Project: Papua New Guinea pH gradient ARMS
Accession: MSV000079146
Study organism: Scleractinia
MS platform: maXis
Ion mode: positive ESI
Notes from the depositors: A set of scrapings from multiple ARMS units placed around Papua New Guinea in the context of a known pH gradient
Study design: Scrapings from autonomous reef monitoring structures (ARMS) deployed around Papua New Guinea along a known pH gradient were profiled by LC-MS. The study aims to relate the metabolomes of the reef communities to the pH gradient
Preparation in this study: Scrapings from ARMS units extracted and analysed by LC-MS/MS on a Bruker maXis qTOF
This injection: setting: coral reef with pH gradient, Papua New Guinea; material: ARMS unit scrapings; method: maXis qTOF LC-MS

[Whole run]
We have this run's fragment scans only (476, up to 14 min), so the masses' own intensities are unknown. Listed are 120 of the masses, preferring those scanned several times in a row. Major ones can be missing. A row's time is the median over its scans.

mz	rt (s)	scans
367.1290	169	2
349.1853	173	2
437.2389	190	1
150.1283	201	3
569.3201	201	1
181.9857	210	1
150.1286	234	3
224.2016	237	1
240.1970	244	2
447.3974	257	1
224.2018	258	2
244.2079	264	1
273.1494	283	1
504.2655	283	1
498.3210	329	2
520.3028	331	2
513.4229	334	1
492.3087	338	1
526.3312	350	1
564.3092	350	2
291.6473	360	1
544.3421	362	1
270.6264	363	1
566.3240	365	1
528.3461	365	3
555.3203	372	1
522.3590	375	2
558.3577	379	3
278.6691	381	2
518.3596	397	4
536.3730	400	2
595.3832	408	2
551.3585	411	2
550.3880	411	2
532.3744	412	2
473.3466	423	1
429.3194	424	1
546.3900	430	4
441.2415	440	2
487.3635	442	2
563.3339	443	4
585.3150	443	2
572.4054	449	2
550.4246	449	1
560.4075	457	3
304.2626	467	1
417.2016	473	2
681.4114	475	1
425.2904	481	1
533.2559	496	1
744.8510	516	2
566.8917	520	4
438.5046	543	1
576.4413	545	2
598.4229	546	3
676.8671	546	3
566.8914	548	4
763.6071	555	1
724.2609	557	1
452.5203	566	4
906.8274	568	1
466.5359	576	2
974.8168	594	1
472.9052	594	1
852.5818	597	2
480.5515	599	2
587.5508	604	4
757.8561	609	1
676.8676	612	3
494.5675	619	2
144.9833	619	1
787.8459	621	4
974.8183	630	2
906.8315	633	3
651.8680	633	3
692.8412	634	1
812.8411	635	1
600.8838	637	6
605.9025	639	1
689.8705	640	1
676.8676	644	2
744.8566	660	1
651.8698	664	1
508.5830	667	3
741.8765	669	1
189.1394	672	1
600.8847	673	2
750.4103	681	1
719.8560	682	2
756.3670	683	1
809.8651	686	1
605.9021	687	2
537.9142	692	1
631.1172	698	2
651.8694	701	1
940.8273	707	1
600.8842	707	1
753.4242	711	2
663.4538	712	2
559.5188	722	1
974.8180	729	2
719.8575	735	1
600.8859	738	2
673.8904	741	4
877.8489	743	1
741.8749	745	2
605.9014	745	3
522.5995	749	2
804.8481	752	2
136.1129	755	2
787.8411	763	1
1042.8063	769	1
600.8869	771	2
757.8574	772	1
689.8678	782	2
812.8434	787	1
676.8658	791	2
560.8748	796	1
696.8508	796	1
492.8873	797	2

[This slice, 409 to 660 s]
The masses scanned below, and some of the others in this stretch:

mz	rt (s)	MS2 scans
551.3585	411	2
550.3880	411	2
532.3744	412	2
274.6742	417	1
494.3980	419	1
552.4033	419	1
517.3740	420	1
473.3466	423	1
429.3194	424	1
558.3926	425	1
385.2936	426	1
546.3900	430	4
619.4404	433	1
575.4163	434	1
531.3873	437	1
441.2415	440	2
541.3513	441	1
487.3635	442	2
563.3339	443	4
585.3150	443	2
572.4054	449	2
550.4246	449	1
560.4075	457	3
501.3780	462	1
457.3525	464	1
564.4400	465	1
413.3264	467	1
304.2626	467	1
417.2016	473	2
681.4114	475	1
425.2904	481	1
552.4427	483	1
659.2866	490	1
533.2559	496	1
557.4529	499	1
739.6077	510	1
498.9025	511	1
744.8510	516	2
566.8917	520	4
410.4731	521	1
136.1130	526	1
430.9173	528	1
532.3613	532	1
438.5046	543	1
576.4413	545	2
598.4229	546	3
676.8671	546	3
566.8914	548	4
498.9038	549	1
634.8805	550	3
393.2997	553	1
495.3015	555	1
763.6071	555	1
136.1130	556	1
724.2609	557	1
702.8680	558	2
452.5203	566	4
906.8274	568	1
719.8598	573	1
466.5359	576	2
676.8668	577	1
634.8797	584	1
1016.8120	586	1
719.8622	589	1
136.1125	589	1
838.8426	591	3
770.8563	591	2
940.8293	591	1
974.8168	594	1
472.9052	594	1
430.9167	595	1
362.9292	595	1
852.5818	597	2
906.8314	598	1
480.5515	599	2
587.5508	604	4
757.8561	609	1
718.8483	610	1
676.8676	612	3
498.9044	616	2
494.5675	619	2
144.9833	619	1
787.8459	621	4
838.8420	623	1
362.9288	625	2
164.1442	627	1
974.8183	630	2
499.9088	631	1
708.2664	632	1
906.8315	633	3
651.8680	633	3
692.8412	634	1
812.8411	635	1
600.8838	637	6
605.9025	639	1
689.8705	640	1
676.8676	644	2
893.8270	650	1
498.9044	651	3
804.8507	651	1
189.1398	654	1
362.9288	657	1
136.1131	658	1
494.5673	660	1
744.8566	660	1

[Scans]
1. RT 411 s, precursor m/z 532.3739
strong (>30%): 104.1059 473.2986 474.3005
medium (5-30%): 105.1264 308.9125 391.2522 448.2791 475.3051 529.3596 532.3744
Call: Tentatively the lipid LPC O-18:0 (C26H56NO6P, [M+Na]+).
Annotated peaks: 104.1059 C5H14NO+; 448.2791 C20H44NNaO6P+ loss of C6H12; 473.2986 C23H47NaO6P+ loss of C3H9N; 532.3744 precursor

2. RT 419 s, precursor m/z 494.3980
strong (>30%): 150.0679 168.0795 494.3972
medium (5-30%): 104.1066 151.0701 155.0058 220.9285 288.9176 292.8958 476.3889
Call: Ion formula probably C26H57NO5P+. A better scan would help confirm this.

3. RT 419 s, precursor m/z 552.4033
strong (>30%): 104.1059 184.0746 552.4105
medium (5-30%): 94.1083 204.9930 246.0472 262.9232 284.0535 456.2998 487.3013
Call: Ion formula probably C28H59NO7P+. A better scan would help confirm this.

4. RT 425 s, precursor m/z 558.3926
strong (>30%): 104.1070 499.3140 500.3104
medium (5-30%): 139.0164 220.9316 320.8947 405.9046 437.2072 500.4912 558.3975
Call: C28H58NNaO6P+; most likely C28H58NO6P as [M+Na]+. No structure assigned. Class: Glycerophospholipids. A better scan would help confirm this.
Annotated peaks: 104.1070 C5H14NO+; 499.3140 C25H49NaO6P+ loss of C3H9N; 500.3104 C24H48NNaO6P+ loss of C4H10

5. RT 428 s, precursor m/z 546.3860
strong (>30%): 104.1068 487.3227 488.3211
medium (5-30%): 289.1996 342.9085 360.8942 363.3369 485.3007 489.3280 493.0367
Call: Ion formula probably C27H58NNaO6P+. Much of the strong signal is not assigned to this ion.

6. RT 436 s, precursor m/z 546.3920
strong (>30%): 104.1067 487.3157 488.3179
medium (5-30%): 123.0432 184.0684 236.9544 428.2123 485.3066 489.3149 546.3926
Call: Ion formula probably C27H58NNaO6P+.
Chance of each structure for C27H58NO6P [M+Na]+: 0.46 Edelfosine, CCCCCCCCCCCCCCCCCCOCC(COP(=O)([O-])OCC[N+](C)(C)C)OC; 0.54 something else
Annotated peaks: 104.1067 C5H14NO+; 487.3157 C24H49NaO6P+ loss of C3H9N; 546.3926 precursor

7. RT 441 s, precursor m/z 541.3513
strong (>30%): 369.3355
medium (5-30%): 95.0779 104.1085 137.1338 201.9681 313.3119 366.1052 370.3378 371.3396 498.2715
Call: Tentatively the lipid LPG 20:0 (C26H53O9P, [M+H]+).
Annotated peaks: 137.1338 C10H17+; 313.3119 C20H41O2+; 369.3355 C23H45O3+ loss of C3H9O6P

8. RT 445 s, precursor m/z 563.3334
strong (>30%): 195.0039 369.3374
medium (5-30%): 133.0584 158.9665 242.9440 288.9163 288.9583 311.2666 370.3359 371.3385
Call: Elutes with scan 7, and together they fit one molecule, C26H53O9P, as [M+H]+ there and [M+Na]+ here. Tentatively the lipid LPG 20:0 (C26H53O9P, [M+Na]+).
Annotated peaks: 369.3374 C23H45O3+ loss of C3H8NaO6P

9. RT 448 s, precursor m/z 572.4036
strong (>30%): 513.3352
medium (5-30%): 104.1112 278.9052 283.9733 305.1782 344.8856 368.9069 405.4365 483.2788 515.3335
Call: Ion formula probably C29H60NNaO6P+.
Chance of each structure for C29H60NO6P [M+Na]+: 0.38 CCCCCCCCCCCCCCCCCCOCC1(COP(=O)([O-])OCC[N+](C)(C)C)CCCO1; 0.06 2-acetyloxydocosyl 2-(trimethylazaniumyl)ethyl phosphate, CCCCCCCCCCCCCCCCCCCCC(COP(=O)([O-])OCC[N+](C)(C)C)OC(C)=O; 0.04 C=CCOCC(COP(=O)([O-])OCC[N+](C)(C)C)OCCCCCCCCCCCCCCCCCC; 0.52 something else
Annotated peaks: 513.3352 C26H51NaO6P+ loss of C3H9N

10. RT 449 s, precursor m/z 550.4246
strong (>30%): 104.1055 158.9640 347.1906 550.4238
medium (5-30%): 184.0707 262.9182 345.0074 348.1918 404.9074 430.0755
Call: Ion formula probably C29H61NO6P+. Much of the strong signal is not assigned to this ion.

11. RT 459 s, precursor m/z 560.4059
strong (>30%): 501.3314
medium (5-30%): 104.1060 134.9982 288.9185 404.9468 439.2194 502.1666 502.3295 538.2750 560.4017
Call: Likely the lipid LPC O-20:0 (C28H60NO6P, [M+Na]+). A better scan would help confirm this.
Annotated peaks: 104.1060 C5H14NO+; 501.3314 C25H51NaO6P+ loss of C3H9N; 502.3295 C24H50NNaO6P+ loss of C4H10; 560.4017 precursor

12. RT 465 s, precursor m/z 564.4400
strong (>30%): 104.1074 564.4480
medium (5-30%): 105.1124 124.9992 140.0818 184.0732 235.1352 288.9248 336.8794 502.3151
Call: Ion formula probably C30H63NO6P+.
Annotated peaks: 104.1074 C5H14NO+; 124.9992 C2H6O4P+

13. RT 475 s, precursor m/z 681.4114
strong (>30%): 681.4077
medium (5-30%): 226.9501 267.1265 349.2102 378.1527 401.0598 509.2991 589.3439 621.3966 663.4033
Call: Ion formula probably C42H58NaO6+. This ion alone may not settle the call.

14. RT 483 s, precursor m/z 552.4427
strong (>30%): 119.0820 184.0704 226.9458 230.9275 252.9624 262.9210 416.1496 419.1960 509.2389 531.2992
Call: Ion formula probably C29H63NO6P+. A better scan would help confirm this. Much of the strong signal is not assigned to this ion.

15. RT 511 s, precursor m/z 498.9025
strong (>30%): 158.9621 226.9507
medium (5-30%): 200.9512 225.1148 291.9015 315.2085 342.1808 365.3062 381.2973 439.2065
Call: Likely salt cluster ion. A better scan would help confirm this.

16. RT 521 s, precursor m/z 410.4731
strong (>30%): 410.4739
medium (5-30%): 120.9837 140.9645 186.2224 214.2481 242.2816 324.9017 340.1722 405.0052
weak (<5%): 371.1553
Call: Ion formula probably C28H60N+.

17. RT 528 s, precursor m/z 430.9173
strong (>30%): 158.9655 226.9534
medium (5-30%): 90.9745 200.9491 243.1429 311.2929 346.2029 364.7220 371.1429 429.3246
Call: Likely salt cluster ion.

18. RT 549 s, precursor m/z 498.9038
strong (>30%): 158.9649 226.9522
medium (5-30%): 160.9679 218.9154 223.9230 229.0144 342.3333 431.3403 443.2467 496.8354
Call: Likely salt cluster ion. A better scan would help confirm this.

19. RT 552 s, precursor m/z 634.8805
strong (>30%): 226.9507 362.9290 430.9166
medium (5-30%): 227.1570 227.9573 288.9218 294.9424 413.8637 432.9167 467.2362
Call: Likely salt cluster ion. A better scan would help confirm this.

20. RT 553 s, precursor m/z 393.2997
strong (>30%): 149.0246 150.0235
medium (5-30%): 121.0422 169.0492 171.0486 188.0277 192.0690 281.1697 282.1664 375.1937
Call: Composition C22H42NaO4+; not identified further. A better scan would help confirm this.

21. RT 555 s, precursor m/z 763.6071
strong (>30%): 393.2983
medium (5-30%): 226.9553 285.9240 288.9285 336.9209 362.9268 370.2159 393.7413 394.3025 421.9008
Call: Composition C44H84NaO8+; not identified further. A better scan would help confirm this.

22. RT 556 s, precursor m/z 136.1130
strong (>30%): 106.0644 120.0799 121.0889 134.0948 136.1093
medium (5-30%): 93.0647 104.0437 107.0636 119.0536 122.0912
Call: Composition C9H14N+; not identified further. Class: Pyridines and derivatives. A better scan would help confirm this.
Annotated peaks: 106.0644 C7H8N+ loss of C2H6; 120.0799 C8H10N+ loss of CH4

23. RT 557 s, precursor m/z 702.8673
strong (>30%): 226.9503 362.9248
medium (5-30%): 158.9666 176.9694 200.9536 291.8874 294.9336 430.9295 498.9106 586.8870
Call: Likely salt cluster ion. A better scan would help confirm this.

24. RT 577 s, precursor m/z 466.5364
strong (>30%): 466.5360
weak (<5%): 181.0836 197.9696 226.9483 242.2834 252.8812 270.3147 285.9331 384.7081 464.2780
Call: Ion formula probably C32H68N+. A better scan would help confirm this.

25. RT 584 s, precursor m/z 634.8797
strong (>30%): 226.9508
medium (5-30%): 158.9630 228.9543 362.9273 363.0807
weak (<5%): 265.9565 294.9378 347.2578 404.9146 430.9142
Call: Likely salt cluster ion.

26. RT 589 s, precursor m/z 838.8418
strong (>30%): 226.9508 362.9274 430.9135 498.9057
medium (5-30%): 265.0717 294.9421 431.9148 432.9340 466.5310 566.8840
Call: Likely salt cluster ion. A better scan would help confirm this.

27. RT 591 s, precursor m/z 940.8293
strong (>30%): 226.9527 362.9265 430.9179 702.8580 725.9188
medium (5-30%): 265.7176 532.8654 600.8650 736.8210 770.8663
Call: Ion formula probably C60H110NO6+. Much of the strong signal is not assigned to this ion.

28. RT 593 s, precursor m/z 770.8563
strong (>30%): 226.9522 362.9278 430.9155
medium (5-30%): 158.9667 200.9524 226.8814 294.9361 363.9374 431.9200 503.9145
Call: Likely salt cluster ion. A better scan would help confirm this.

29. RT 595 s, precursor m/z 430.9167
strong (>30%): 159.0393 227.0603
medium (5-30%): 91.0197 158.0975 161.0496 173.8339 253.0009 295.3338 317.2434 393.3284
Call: Likely salt cluster ion. A better scan would help confirm this.

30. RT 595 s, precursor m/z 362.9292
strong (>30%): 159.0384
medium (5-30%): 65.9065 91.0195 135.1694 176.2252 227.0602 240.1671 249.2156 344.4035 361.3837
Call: Likely salt cluster ion. A better scan would help confirm this.

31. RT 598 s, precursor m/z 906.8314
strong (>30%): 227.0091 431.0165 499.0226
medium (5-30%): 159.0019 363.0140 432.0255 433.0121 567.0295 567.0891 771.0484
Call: Likely salt cluster ion. A better scan would help confirm this.

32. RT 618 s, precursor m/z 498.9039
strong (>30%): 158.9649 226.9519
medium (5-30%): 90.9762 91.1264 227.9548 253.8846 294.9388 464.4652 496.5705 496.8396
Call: Likely salt cluster ion.

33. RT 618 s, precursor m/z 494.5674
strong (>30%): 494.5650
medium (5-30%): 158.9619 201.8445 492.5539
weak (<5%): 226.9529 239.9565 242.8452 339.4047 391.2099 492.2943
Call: Ion formula probably C34H72N+. A better scan would help confirm this.

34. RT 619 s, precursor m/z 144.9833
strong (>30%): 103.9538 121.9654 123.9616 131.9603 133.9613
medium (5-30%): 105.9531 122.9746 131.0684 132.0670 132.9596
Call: Likely inorganic or metal-containing ion.

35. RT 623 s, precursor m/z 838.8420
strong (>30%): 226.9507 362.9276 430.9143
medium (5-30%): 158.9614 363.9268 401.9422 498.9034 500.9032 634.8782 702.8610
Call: Likely salt cluster ion.

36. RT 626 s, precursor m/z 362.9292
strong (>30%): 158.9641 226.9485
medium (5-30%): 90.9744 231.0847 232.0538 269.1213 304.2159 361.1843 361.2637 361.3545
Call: Likely salt cluster ion. A better scan would help confirm this.

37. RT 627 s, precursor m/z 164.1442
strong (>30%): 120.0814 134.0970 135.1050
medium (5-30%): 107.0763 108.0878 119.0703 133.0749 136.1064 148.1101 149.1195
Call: C11H18N+; most likely C11H17N as [M+H]+. No structure assigned. A better scan would help confirm this.
Annotated peaks: 120.0814 C8H10N+ loss of C3H8; 134.0970 C9H12N+ loss of C2H6; 148.1101 C10H14N+ loss of CH4

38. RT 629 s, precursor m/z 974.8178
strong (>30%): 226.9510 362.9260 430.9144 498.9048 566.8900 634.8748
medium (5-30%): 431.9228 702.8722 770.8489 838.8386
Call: Ion formula probably C63H108NO6+. Much of the strong signal is not assigned to this ion.

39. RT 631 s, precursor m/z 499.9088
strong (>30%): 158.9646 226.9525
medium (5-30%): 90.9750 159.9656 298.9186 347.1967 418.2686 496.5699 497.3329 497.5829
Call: Likely inorganic or metal-containing ion.

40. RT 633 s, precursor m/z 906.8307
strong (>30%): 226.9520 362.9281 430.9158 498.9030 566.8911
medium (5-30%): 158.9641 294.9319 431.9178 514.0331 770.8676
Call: Likely salt cluster ion. A better scan would help confirm this.

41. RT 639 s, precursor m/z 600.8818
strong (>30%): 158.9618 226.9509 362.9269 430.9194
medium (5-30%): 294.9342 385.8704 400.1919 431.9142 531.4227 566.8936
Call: Likely inorganic or metal-containing ion. A better scan would help confirm this.

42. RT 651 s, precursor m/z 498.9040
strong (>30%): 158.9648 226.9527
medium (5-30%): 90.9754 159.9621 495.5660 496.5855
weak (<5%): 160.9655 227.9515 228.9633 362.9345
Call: Likely salt cluster ion.

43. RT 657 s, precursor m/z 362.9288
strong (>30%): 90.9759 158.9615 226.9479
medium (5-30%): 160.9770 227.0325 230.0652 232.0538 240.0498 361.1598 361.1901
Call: Likely salt cluster ion. A better scan would help confirm this.

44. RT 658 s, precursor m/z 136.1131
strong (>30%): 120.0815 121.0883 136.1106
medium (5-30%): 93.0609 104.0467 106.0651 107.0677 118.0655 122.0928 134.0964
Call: Composition C9H14N+; not identified further. A better scan would help confirm this.
Annotated peaks: 106.0651 C7H8N+ loss of C2H6; 120.0815 C8H10N+ loss of CH4; 136.1106 precursor

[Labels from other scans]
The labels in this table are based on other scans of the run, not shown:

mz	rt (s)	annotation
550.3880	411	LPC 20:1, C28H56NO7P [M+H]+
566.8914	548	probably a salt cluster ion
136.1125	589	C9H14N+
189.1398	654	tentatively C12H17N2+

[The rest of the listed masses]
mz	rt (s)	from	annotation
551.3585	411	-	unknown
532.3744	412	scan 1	tentatively LPC O-18:0, C26H56NO6P [M+Na]+
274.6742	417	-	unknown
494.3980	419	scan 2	tentatively C26H57NO5P+
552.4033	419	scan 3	tentatively C28H59NO7P+
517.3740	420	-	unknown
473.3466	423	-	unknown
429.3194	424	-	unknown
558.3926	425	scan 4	probably C28H58NO6P [M+Na]+
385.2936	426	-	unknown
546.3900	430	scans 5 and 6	tentatively C27H58NNaO6P+ (the spectrum may be mixed)
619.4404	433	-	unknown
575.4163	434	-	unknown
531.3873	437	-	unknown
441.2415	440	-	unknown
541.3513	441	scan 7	tentatively LPG 20:0, C26H53O9P [M+H]+
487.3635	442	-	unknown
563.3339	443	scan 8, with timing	probably [M+Na]+ of the molecule that gives 541.3513 (tentatively LPG 20:0)
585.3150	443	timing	probably [M+2Na-H]+ of the molecule that gives 541.3513 (tentatively LPG 20:0)
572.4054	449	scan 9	tentatively C29H60NNaO6P+
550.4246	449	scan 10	tentatively C29H61NO6P+ (the spectrum may be mixed)
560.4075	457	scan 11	likely LPC O-20:0, C28H60NO6P [M+Na]+
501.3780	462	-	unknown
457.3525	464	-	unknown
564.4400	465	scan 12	tentatively C30H63NO6P+
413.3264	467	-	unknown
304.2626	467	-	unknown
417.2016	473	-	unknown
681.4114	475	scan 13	tentatively C42H58NaO6+
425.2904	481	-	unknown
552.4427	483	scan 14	tentatively C29H63NO6P+ (the spectrum may be mixed)
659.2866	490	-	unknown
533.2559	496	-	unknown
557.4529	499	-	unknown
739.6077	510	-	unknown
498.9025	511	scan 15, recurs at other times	probably a salt cluster ion (perhaps background, or a peak's tail)
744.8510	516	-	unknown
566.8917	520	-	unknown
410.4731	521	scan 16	tentatively C28H60N+
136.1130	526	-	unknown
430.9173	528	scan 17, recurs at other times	probably a salt cluster ion (perhaps background, or a peak's tail)
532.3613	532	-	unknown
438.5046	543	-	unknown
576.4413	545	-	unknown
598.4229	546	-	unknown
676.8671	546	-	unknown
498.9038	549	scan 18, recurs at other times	probably a salt cluster ion (perhaps background, or a peak's tail)
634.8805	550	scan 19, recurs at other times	probably a salt cluster ion (perhaps background, or a peak's tail)
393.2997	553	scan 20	probably C22H42NaO4+
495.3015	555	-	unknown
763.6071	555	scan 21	probably C44H84NaO8+
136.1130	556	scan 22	probably C9H14N+
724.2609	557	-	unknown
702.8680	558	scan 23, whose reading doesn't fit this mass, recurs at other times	unknown (perhaps background, or a peak's tail)
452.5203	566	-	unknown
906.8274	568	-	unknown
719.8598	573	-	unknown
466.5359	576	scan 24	tentatively C32H68N+
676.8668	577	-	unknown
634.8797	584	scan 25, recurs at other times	probably a salt cluster ion (perhaps background, or a peak's tail)
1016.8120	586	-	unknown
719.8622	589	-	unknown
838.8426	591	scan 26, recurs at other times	probably a salt cluster ion (perhaps background, or a peak's tail)
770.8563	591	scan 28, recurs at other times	probably a salt cluster ion (perhaps background, or a peak's tail)
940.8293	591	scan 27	tentatively C60H110NO6+ (the spectrum may be mixed)
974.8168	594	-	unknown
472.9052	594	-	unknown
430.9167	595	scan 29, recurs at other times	probably a salt cluster ion (perhaps background, or a peak's tail)
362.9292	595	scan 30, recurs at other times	probably a salt cluster ion (perhaps background, or a peak's tail)
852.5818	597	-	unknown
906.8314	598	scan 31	probably a salt cluster ion
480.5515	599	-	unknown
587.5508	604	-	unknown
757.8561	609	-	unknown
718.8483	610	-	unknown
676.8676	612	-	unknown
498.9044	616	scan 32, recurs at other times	probably a salt cluster ion (perhaps background, or a peak's tail)
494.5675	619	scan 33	tentatively C34H72N+
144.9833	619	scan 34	probably an inorganic or metal-containing ion
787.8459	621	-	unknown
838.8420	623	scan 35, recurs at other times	probably a salt cluster ion (perhaps background, or a peak's tail)
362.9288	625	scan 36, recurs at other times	probably a salt cluster ion (perhaps background, or a peak's tail)
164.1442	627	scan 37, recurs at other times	probably C11H17N [M+H]+ (perhaps background, or a peak's tail)
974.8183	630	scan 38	tentatively C63H108NO6+ (the spectrum may be mixed)
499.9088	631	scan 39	probably an inorganic or metal-containing ion
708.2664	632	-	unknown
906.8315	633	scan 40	probably a salt cluster ion
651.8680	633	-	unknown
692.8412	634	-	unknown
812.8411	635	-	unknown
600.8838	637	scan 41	probably an inorganic or metal-containing ion
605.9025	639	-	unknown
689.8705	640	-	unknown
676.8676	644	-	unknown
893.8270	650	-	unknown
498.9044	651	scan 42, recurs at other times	probably a salt cluster ion (perhaps background, or a peak's tail)
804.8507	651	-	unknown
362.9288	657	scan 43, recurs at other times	probably a salt cluster ion (perhaps background, or a peak's tail)
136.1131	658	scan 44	probably C9H14N+
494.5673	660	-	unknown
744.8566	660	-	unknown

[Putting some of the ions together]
- At 441 s, 3 masses probably come from one molecule, tentatively LPG 20:0 (C26H53O9P): 541.3513 [M+H]+, 563.3339 [M+Na]+ and 585.3150 [M+2Na-H]+.